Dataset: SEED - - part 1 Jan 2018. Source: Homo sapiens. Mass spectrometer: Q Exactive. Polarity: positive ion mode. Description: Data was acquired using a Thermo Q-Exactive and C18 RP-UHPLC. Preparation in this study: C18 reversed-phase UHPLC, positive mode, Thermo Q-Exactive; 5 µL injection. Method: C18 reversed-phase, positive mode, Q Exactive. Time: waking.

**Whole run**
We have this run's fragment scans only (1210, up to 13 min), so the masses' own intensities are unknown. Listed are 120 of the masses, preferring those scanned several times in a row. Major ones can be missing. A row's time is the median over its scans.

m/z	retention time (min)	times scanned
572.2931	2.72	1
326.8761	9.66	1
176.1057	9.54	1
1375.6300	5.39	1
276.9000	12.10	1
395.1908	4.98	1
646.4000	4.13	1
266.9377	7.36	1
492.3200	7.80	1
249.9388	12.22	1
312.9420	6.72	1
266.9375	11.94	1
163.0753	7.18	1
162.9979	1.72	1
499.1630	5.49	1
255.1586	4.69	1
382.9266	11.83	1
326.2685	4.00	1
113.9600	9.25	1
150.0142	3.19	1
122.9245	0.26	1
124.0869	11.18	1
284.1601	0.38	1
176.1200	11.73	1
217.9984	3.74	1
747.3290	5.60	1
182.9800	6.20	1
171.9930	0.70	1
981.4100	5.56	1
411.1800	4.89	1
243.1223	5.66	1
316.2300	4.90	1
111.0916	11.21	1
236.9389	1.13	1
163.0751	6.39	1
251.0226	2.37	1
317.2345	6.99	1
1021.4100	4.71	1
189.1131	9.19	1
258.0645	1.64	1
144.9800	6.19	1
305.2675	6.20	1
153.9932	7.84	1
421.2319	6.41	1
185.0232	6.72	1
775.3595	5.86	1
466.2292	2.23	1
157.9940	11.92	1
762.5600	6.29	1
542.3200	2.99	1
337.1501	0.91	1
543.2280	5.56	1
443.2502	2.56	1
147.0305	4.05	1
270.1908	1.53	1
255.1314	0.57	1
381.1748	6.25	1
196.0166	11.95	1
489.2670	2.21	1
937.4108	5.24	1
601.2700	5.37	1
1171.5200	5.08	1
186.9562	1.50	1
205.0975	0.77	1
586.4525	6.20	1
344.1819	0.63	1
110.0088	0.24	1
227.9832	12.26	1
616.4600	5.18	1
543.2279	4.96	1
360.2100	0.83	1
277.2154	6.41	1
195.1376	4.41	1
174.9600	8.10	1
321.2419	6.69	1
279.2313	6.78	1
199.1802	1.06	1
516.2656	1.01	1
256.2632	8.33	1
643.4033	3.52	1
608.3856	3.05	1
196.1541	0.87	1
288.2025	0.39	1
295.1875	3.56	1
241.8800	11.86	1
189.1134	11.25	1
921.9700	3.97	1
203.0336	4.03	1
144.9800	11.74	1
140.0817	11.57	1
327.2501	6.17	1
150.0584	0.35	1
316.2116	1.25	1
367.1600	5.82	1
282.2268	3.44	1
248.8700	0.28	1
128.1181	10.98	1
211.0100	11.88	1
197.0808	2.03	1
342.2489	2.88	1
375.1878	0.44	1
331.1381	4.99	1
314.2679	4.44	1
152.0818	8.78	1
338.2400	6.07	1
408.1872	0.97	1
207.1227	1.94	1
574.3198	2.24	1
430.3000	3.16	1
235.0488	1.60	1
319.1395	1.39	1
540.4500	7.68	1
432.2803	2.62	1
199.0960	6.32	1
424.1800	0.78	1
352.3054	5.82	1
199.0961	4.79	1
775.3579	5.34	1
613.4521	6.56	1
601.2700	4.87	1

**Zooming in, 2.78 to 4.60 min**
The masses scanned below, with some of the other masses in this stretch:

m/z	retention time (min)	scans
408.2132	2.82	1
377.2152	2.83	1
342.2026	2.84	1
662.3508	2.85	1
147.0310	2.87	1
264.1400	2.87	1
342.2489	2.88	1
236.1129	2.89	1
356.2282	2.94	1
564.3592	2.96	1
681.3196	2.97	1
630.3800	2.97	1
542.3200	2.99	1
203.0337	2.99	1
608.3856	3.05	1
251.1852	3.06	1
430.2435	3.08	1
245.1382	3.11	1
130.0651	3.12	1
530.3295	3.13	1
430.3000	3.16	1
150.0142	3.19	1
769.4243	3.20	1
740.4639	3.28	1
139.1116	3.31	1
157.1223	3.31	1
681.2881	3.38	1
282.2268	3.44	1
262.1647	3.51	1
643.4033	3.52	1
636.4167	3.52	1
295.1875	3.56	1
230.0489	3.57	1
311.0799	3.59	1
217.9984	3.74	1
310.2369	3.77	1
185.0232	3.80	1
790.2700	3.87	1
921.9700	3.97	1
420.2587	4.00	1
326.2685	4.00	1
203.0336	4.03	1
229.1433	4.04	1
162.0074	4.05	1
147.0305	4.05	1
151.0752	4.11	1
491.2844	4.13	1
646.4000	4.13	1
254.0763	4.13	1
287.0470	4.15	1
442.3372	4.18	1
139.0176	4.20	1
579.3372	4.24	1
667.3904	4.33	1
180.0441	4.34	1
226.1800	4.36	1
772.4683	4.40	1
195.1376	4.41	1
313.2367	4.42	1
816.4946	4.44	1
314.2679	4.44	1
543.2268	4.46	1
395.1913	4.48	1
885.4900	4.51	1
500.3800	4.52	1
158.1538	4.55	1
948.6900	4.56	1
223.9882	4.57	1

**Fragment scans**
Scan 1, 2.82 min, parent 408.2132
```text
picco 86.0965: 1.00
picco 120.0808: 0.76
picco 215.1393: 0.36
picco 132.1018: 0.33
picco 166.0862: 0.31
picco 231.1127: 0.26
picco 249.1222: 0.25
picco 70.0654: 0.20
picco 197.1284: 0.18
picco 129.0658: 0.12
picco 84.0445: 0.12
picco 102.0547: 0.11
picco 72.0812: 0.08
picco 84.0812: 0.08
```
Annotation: Likely formula C20H29N3O6 ([M+H]+, ion C20H30N3O6+). Class: Polypeptides.
Structure candidates for C20H29N3O6 [M+H]+, most likely first:
  0.10 Glu-Phe-Ile, CCC(C)C(NC(=O)C(Cc1ccccc1)NC(=O)C(N)CCC(=O)O)C(=O)O
  0.07 Glu-Ile-Phe, CCC(C)C(NC(=O)C(N)CCC(=O)O)C(=O)NC(Cc1ccccc1)C(=O)O
  0.83 none of these
Peak assignments:
  m/z 70.0654 C4H8N+
  m/z 72.0812 C4H10N+
  m/z 84.0445 C4H6NO+
  m/z 84.0812 C5H10N+
  m/z 86.0965 C5H12N+
  m/z 102.0547 C4H8NO2+
  m/z 120.0808 C8H10N+
  m/z 129.0658 C5H9N2O2+
  m/z 132.1018 C6H14NO2+
  m/z 166.0862 C9H12NO2+
  m/z 197.1284 C10H17N2O2+
  m/z 215.1393 C10H19N2O3+
  m/z 231.1127 C13H15N2O2+

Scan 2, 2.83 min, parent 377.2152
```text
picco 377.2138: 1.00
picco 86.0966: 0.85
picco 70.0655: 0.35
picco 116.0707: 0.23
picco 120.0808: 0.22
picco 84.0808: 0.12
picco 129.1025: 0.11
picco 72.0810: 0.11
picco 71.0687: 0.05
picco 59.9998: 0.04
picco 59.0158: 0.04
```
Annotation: By mass alone: 129.1025 C6H13N2O+, 120.0808 C8H10N+, 116.0707 C5H10NO2+, 86.0966 C5H12N+, 84.0808 C5H10N+, 72.0810 C4H10N+, 70.0655 C4H8N+. Tentative formulas, best first: C14H29N6O6+ 0.16. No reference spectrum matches.

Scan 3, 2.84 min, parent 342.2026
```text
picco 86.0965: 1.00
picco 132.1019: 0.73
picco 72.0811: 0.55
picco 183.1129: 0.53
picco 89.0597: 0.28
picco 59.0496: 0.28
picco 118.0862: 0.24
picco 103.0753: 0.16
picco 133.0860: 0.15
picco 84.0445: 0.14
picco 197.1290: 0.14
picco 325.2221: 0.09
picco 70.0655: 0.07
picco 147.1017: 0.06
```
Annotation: Likely formula C16H27N3O5 ([M+H]+, ion C16H28N3O5+). Class: Carboxylic acids and derivatives.
Structure candidates for C16H27N3O5 [M+H]+, most likely first:
  0.09 CC(C)CC(NC(=O)C(NC(=O)C1CCC(=O)N1)C(C)C)C(=O)O (in silico)
  0.04 CCC(C)C(NC(=O)C(NC(=O)C1CCC(=O)N1)C(C)C)C(=O)O (in silico)
  0.87 none of these
Peak assignments:
  m/z 59.0496 C3H7O+
  m/z 70.0655 C4H8N+
  m/z 72.0811 C4H10N+
  m/z 84.0445 C4H6NO+
  m/z 86.0965 C5H12N+
  m/z 89.0597 C4H9O2+
  m/z 103.0753 C5H11O2+
  m/z 118.0862 C5H12NO2+
  m/z 132.1019 C6H14NO2+
  m/z 133.0860 C6H13O3+
  m/z 147.1017 C7H15O3+
  m/z 183.1129 C9H15N2O2+
  m/z 197.1290 C10H17N2O2+

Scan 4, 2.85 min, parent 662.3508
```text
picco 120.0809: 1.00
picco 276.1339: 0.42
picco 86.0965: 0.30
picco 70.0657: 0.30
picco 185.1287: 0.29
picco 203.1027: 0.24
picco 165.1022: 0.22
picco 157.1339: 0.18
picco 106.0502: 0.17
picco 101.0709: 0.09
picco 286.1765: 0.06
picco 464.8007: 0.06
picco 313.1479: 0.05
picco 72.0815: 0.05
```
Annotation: By mass alone: 165.1022 C9H13N2O+, 157.1339 C8H17N2O+, 120.0809 C8H10N+, 106.0502 C3H8NO3+, 101.0709 C4H9N2O+, 86.0965 C5H12N+, 70.0657 C4H8N+. No confident formula. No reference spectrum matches.

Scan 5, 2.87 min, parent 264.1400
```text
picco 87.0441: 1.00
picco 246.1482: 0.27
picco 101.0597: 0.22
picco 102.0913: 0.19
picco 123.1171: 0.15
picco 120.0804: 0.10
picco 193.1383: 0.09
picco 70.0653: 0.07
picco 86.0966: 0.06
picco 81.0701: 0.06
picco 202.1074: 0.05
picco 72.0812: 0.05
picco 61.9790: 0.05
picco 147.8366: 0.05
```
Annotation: By mass alone: 123.1171 C9H15+, 120.0804 C8H10N+, 102.0913 C5H12NO+, 86.0966 C5H12N+, 81.0701 C6H9+, 72.0812 C4H10N+, 70.0653 C4H8N+. No confident formula. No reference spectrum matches.

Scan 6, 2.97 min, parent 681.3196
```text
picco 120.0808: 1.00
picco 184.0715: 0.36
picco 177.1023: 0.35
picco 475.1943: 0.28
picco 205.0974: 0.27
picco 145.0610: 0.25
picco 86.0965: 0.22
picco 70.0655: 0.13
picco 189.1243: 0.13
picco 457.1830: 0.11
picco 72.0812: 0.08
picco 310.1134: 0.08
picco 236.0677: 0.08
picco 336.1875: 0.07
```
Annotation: By mass alone: 145.0610 C5H9N2O3+, 120.0808 C8H10N+, 86.0965 C5H12N+, 72.0812 C4H10N+, 70.0655 C4H8N+. No confident formula. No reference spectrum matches.

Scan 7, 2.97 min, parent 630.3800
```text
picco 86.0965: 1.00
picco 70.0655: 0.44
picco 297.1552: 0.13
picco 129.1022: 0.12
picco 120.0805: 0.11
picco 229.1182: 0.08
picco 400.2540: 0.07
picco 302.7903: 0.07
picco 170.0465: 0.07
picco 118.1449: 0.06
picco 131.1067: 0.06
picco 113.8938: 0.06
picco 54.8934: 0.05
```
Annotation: By mass alone: 131.1067 C7H15O2+, 129.1022 C6H13N2O+, 120.0805 C8H10N+, 86.0965 C5H12N+, 70.0655 C4H8N+. No confident formula. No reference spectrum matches.

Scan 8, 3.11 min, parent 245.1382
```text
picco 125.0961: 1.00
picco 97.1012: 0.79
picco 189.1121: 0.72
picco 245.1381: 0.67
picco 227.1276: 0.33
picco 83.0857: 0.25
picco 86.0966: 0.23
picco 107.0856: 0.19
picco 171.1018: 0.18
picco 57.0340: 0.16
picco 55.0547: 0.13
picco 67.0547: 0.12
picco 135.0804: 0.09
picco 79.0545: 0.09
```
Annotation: Neutral losses: H2O to 227.1276, C6H10O5 to 83.0857. By mass alone: 171.1018 C9H15O3+, 125.0961 C8H13O+, 107.0856 C8H11+, 97.1012 C7H13+, 86.0966 C5H12N+, 83.0857 C6H11+, 79.0545 C6H7+, 67.0547 C5H7+, 57.0340 C3H5O+, 55.0547 C4H7+. No confident formula. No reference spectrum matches.

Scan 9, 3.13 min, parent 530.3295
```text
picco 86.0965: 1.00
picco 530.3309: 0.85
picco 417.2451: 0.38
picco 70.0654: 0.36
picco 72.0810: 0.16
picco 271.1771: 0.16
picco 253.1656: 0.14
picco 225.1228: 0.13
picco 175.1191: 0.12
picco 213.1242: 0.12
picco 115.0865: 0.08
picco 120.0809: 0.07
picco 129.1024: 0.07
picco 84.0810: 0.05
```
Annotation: Likely formula C23H43N7O7 ([M+H]+, ion C23H44N7O7+). This scan alone may not settle the call.
Peak assignments:
  m/z 70.0654 C4H8N+
  m/z 72.0810 C4H10N+
  m/z 84.0810 C5H10N+
  m/z 86.0965 C5H12N+
  m/z 115.0865 C5H11N2O+
  m/z 120.0809 C8H10N+
  m/z 129.1024 C6H13N2O+
  m/z 175.1191 C6H15N4O2+
  m/z 213.1242 C10H17N2O3+
  m/z 225.1228 C11H17N2O3+
  m/z 271.1771 C12H23N4O3+
  m/z 417.2451 C17H33N6O6+
  m/z 530.3309 precursor

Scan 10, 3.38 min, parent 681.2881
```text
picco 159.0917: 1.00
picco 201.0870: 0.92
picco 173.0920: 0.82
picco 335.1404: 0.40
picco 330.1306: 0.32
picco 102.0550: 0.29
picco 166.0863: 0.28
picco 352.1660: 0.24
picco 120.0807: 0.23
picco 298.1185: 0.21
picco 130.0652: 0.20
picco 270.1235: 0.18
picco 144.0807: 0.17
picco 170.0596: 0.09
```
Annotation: Tentative composition C33H41N6O10+.
Peak assignments:
  m/z 102.0550 C4H8NO2+
  m/z 120.0807 C8H10N+
  m/z 130.0652 C9H8N+
  m/z 144.0807 C10H10N+
  m/z 159.0917 C10H11N2+
  m/z 166.0863 C9H12NO2+
  m/z 170.0596 C11H8NO+
  m/z 173.0920 C7H13N2O3+
  m/z 201.0870 C8H13N2O4+
  m/z 270.1235 C15H16N3O2+
  m/z 298.1185 C16H16N3O3+
  m/z 330.1306 C13H20N3O7+
  m/z 352.1660 C20H22N3O3+

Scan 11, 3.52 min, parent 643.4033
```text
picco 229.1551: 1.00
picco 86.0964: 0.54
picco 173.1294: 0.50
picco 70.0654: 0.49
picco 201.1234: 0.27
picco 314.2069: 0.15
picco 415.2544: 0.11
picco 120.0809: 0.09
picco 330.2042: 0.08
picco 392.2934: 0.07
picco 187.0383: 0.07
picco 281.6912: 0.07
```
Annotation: By mass alone: 120.0809 C8H10N+, 86.0964 C5H12N+, 70.0654 C4H8N+. No confident formula. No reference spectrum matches.

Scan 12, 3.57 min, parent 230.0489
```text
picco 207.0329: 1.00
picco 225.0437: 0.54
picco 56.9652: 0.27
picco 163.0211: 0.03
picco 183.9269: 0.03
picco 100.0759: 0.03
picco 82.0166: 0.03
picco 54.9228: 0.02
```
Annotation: Reads as siloxane background ion.

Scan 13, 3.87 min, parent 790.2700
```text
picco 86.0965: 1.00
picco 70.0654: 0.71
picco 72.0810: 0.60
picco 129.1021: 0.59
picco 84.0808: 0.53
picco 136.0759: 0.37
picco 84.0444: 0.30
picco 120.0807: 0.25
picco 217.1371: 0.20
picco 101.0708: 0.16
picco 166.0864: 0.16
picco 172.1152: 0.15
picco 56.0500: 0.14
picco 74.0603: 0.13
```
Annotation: By mass alone: 136.0759 C8H10NO+, 129.1021 C6H13N2O+, 120.0807 C8H10N+, 101.0708 C4H9N2O+, 86.0965 C5H12N+, 84.0808 C5H10N+, 84.0444 C4H6NO+, 74.0603 C3H8NO+, 72.0810 C4H10N+, 70.0654 C4H8N+, 56.0500 C3H6N+. No confident formula. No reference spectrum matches.

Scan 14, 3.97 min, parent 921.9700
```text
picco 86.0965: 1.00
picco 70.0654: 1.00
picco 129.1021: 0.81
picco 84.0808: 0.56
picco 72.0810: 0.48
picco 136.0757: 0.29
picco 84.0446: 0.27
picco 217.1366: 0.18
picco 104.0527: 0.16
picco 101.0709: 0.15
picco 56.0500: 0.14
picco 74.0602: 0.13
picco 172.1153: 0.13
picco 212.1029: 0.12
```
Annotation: By mass alone: 136.0757 C8H10NO+, 129.1021 C6H13N2O+, 101.0709 C4H9N2O+, 86.0965 C5H12N+, 84.0808 C5H10N+, 84.0446 C4H6NO+, 74.0602 C3H8NO+, 72.0810 C4H10N+, 70.0654 C4H8N+, 56.0500 C3H6N+. No confident formula. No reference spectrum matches.

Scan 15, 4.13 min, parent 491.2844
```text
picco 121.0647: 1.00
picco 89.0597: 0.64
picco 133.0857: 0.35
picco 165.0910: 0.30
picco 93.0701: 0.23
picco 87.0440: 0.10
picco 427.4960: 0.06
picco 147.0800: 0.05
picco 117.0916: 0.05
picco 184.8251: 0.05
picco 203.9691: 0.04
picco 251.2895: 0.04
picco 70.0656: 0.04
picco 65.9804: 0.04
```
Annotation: [M+H]+ of C24H42O10, probably OCCOCCOCCOCCOCCOCCOCCOCCOCCOc1ccccc1.
Structure candidates for C24H42O10 [M+H]+, most likely first:
  0.72 OCCOCCOCCOCCOCCOCCOCCOCCOCCOc1ccccc1
  0.28 none of these
Peak assignments:
  m/z 87.0440 C4H7O2+
  m/z 89.0597 C4H9O2+
  m/z 93.0701 C7H9+
  m/z 117.0916 C6H13O2+
  m/z 121.0647 C8H9O+
  m/z 133.0857 C6H13O3+
  m/z 147.0800 C10H11O+
  m/z 165.0910 C10H13O2+

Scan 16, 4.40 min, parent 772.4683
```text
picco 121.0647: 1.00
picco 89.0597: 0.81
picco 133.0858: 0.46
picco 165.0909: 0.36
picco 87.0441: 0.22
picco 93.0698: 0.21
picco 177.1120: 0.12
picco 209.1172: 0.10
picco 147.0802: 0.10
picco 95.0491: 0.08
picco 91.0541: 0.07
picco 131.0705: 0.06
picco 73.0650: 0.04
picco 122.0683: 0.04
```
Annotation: [M+NH4]+ of C36H66O16, probably OCCOCCOCCOCCOCCOCCOCCOCCOCCOCCOCCOCCOCCOCCOCCOc1ccccc1.
Structure candidates for C36H66O16 [M+NH4]+, most likely first:
  0.72 OCCOCCOCCOCCOCCOCCOCCOCCOCCOCCOCCOCCOCCOCCOCCOc1ccccc1
  0.28 none of these
Peak assignments:
  m/z 73.0650 C4H9O+
  m/z 87.0441 C4H7O2+
  m/z 89.0597 C4H9O2+
  m/z 91.0541 C7H7+
  m/z 93.0698 C7H9+
  m/z 95.0491 C6H7O+
  m/z 121.0647 C8H9O+
  m/z 131.0705 C6H11O3+
  m/z 133.0858 C6H13O3+
  m/z 147.0802 C10H11O+
  m/z 165.0909 C10H13O2+
  m/z 177.1120 C8H17O4+
  m/z 209.1172 C12H17O3+

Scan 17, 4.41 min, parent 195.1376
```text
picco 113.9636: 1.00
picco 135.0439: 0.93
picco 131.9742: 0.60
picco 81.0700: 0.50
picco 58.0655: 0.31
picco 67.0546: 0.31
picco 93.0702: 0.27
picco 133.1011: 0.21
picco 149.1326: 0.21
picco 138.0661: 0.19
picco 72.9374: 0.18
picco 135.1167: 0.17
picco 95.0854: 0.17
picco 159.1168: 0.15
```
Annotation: The ion is C12H19O2+.

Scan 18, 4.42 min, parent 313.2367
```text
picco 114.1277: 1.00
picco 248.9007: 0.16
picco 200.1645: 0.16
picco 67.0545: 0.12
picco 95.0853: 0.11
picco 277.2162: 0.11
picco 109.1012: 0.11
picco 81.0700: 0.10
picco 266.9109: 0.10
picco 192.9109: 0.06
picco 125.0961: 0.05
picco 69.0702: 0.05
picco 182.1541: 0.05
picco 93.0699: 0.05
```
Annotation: The ion is C18H33O4+. This scan alone may not settle the call. Some main peaks are unassigned, so the spectrum may be mixed.

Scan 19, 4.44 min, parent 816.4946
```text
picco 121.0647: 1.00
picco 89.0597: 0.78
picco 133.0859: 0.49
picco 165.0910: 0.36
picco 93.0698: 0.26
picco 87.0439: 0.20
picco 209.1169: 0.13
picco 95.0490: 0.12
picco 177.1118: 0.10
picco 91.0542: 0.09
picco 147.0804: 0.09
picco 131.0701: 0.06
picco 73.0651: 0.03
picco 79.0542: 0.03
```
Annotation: Likely formula C38H70O17 ([M+NH4]+, ion C38H74NO17+).
Structure candidates for C38H70O17 [M+NH4]+, most likely first:
  0.21 OCCOCCOCCOCCOCCOCCOCCOCCOCCOCCOCCOCCOCCOCCOCCOCCOc1ccccc1 (in silico)
  0.79 none of these
Peak assignments:
  m/z 87.0439 C4H7O2+
  m/z 89.0597 C4H9O2+
  m/z 91.0542 C7H7+
  m/z 93.0698 C7H9+
  m/z 95.0490 C6H7O+
  m/z 121.0647 C8H9O+
  m/z 131.0701 C6H11O3+
  m/z 133.0859 C6H13O3+
  m/z 147.0804 C10H11O+
  m/z 165.0910 C10H13O2+
  m/z 177.1118 C8H17O4+
  m/z 209.1169 C12H17O3+

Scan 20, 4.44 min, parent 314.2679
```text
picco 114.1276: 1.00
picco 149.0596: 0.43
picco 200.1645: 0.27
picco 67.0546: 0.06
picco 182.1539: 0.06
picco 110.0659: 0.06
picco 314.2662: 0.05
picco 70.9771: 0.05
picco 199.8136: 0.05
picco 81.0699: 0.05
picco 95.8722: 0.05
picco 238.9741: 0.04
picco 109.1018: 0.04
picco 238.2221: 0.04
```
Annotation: Tentative composition C18H36NO3+. This scan alone may not settle the call.
Peak assignments:
  m/z 67.0546 C5H7+
  m/z 81.0699 C6H9+
  m/z 109.1018 C8H13+
  m/z 114.1276 C7H16N+
  m/z 182.1539 C11H20NO+
  m/z 200.1645 C11H22NO2+
  m/z 314.2662 precursor

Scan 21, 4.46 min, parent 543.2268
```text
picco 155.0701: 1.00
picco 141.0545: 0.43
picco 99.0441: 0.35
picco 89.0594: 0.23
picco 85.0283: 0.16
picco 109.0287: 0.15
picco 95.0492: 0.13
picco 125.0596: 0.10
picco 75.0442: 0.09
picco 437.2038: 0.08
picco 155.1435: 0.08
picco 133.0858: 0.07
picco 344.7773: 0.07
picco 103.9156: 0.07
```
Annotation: By mass alone: 155.1435 C10H19O+, 141.0545 C7H9O3+, 133.0858 C6H13O3+, 125.0596 C7H9O2+, 109.0287 C6H5O2+, 99.0441 C5H7O2+, 95.0492 C6H7O+, 89.0594 C4H9O2+, 85.0283 C4H5O2+, 75.0442 C3H7O2+. No confident formula. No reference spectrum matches.

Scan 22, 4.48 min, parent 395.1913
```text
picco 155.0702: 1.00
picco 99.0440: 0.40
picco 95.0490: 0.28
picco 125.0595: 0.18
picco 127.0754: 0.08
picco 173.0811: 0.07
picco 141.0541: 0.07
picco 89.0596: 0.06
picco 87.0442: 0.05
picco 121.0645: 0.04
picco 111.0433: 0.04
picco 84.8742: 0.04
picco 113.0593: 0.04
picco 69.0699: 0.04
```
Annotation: Likely formula C17H30O10 ([M+H]+, ion C17H31O10+).
Structure candidates for C17H30O10 [M+H]+, most likely first:
  0.10 COCC1OC(OC2C3COC(O3)C(OC)C2OC)C(OC)C(OC)C1O (in silico)
  0.03 COCC1OC(OC2C3COC(O3)C(O)C2OC)C(OC)C(OC)C1OC (in silico)
  0.03 COCC1OC(OC2C=C(OC)C(O)OC2CO)C(OC)C(OC)C1OC
  0.03 COCC1OC(OC2C3COC(O3)C(OC)C2OC)C(O)C(OC)C1OC (in silico)
  0.81 none of these
Peak assignments:
  m/z 87.0442 C4H7O2+
  m/z 89.0596 C4H9O2+
  m/z 95.0490 C6H7O+
  m/z 99.0440 C5H7O2+
  m/z 111.0433 C6H7O2+
  m/z 121.0645 C8H9O+
  m/z 125.0595 C7H9O2+
  m/z 127.0754 C7H11O2+
  m/z 141.0541 C7H9O3+
  m/z 155.0702 C8H11O3+
  m/z 173.0811 C8H13O4+

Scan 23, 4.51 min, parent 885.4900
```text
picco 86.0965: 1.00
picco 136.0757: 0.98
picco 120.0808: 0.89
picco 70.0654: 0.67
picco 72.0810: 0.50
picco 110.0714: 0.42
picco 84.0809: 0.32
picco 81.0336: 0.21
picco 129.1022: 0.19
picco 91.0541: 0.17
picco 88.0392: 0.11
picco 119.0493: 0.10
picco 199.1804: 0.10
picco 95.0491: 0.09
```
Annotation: By mass alone: 136.0757 C8H10NO+, 129.1022 C6H13N2O+, 120.0808 C8H10N+, 110.0714 C5H8N3+, 95.0491 C6H7O+, 91.0541 C7H7+, 88.0392 C3H6NO2+, 86.0965 C5H12N+, 84.0809 C5H10N+, 81.0336 C5H5O+, 72.0810 C4H10N+, 70.0654 C4H8N+. No confident formula. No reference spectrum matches.

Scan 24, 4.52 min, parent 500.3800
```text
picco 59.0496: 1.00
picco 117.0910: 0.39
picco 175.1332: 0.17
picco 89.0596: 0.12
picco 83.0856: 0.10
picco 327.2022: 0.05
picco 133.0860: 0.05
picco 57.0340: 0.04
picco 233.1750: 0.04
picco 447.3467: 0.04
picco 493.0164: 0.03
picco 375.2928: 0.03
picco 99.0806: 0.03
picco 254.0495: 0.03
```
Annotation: [M+NH4]+ of C24H50O9, probably PPG (8), CC(O)COC(C)COC(C)COC(C)COC(C)COC(C)COC(C)COC(C)CO. Class: Organooxygen compounds.
Structure candidates for C24H50O9 [M+NH4]+, most likely first:
  0.71 PPG (8), CC(O)COC(C)COC(C)COC(C)COC(C)COC(C)COC(C)COC(C)CO
  0.06 CC(O)COC(C)COC(C)COC(C)COCC(C)OCC(C)OCC(C)OCC(C)O
  0.23 none of these
Peak assignments:
  m/z 57.0340 C3H5O+
  m/z 59.0496 C3H7O+
  m/z 83.0856 C6H11+
  m/z 89.0596 C4H9O2+
  m/z 117.0910 C6H13O2+
  m/z 133.0860 C6H13O3+
  m/z 175.1332 C9H19O3+
  m/z 233.1750 C12H25O4+
  m/z 327.2022 C14H31O8+

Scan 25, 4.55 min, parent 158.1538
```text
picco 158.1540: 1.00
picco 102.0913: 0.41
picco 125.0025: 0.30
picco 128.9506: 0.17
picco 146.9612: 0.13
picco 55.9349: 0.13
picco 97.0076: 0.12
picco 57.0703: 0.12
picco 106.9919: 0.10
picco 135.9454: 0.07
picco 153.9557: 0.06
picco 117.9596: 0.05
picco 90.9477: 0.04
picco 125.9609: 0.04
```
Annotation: Likely formula C9H19NO ([M+H]+, ion C9H20NO+).

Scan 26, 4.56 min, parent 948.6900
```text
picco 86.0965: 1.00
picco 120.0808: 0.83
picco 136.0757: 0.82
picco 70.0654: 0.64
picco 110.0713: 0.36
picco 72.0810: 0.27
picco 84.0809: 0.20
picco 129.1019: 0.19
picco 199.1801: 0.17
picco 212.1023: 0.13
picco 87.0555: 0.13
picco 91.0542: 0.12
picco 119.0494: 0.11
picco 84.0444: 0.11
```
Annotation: By mass alone: 136.0757 C8H10NO+, 120.0808 C8H10N+, 110.0713 C5H8N3+, 91.0542 C7H7+, 87.0555 C3H7N2O+, 86.0965 C5H12N+, 84.0809 C5H10N+, 84.0444 C4H6NO+, 72.0810 C4H10N+, 70.0654 C4H8N+. No confident formula. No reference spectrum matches.

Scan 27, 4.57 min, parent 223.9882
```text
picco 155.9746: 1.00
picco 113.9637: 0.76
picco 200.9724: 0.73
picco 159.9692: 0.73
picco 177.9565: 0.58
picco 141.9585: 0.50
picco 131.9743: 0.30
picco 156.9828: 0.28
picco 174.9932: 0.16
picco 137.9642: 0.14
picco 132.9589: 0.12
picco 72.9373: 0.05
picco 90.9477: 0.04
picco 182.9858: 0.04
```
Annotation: Reads as inorganic or metal-containing ion.

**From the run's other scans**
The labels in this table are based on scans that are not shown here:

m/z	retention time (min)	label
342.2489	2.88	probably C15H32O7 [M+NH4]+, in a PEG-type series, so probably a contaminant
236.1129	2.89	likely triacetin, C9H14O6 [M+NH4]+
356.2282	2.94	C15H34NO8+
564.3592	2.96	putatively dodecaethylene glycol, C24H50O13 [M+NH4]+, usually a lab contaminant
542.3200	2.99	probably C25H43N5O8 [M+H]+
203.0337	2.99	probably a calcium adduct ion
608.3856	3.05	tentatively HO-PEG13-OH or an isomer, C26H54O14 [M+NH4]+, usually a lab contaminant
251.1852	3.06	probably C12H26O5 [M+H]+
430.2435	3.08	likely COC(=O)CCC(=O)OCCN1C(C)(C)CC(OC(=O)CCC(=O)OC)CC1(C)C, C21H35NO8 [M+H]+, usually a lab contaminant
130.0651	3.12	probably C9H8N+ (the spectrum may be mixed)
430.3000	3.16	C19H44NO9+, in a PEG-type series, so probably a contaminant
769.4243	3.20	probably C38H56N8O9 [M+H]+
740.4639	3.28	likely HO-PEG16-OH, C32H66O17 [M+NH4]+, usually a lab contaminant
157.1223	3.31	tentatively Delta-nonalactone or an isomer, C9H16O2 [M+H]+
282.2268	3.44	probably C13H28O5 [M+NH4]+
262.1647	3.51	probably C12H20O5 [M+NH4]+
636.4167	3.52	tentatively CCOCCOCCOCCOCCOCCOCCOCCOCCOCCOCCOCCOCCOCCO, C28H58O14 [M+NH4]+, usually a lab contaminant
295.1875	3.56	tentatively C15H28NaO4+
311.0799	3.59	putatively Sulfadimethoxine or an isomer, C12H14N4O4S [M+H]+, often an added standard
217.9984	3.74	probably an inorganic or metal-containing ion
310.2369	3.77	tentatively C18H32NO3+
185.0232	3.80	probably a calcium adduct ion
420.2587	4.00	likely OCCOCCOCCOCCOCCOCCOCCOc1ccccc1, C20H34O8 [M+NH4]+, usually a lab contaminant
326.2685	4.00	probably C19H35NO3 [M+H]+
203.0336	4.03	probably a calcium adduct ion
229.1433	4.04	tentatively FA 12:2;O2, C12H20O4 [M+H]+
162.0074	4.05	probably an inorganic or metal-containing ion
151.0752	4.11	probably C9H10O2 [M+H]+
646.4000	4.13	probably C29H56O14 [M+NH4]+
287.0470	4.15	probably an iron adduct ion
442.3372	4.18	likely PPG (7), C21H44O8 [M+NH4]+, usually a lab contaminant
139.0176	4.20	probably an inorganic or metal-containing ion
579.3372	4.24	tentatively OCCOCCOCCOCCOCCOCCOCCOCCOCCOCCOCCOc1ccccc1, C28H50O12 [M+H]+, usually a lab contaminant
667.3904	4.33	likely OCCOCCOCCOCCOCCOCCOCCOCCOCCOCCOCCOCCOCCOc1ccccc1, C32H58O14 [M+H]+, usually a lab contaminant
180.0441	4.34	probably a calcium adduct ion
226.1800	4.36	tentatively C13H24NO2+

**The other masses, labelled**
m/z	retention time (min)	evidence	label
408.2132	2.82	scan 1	probably C20H29N3O6 [M+H]+
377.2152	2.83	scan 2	unassigned
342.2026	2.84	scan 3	probably C16H27N3O5 [M+H]+
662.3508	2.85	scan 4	unassigned
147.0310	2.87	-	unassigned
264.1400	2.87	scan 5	unassigned
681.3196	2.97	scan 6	unassigned
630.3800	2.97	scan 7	unassigned
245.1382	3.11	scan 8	unassigned
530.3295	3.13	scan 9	probably C23H43N7O7 [M+H]+
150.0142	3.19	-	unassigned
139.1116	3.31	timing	probably [M+H-H2O]+ of the molecule that gives 157.1223 (tentatively Delta-nonalactone or an isomer)
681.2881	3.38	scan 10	tentatively C33H41N6O10+
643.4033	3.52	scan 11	unassigned
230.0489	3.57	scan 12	probably a siloxane background ion
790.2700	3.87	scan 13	unassigned
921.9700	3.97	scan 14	unassigned
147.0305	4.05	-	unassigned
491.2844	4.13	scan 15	likely OCCOCCOCCOCCOCCOCCOCCOCCOCCOc1ccccc1, C24H42O10 [M+H]+, usually a lab contaminant
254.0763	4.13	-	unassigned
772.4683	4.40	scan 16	likely OCCOCCOCCOCCOCCOCCOCCOCCOCCOCCOCCOCCOCCOCCOCCOc1ccccc1, C36H66O16 [M+NH4]+, usually a lab contaminant
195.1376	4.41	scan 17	probably C12H19O2+
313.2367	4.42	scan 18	probably C18H33O4+ (the spectrum may be mixed)
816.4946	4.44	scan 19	probably C38H70O17 [M+NH4]+
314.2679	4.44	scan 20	tentatively C18H36NO3+
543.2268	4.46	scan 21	unassigned
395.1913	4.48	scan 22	probably C17H30O10 [M+H]+
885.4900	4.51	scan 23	unassigned
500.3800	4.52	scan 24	likely PPG (8), C24H50O9 [M+NH4]+, usually a lab contaminant
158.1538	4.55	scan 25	probably C9H19NO [M+H]+
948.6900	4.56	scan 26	unassigned
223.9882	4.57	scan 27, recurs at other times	probably an inorganic or metal-containing ion (perhaps background, or a peak's tail)

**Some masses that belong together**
- At 3.31 min, 2 masses probably come from one molecule, tentatively Delta-nonalactone or an isomer (C9H16O2): 157.1223 [M+H]+ and 139.1116 [M+H-H2O]+.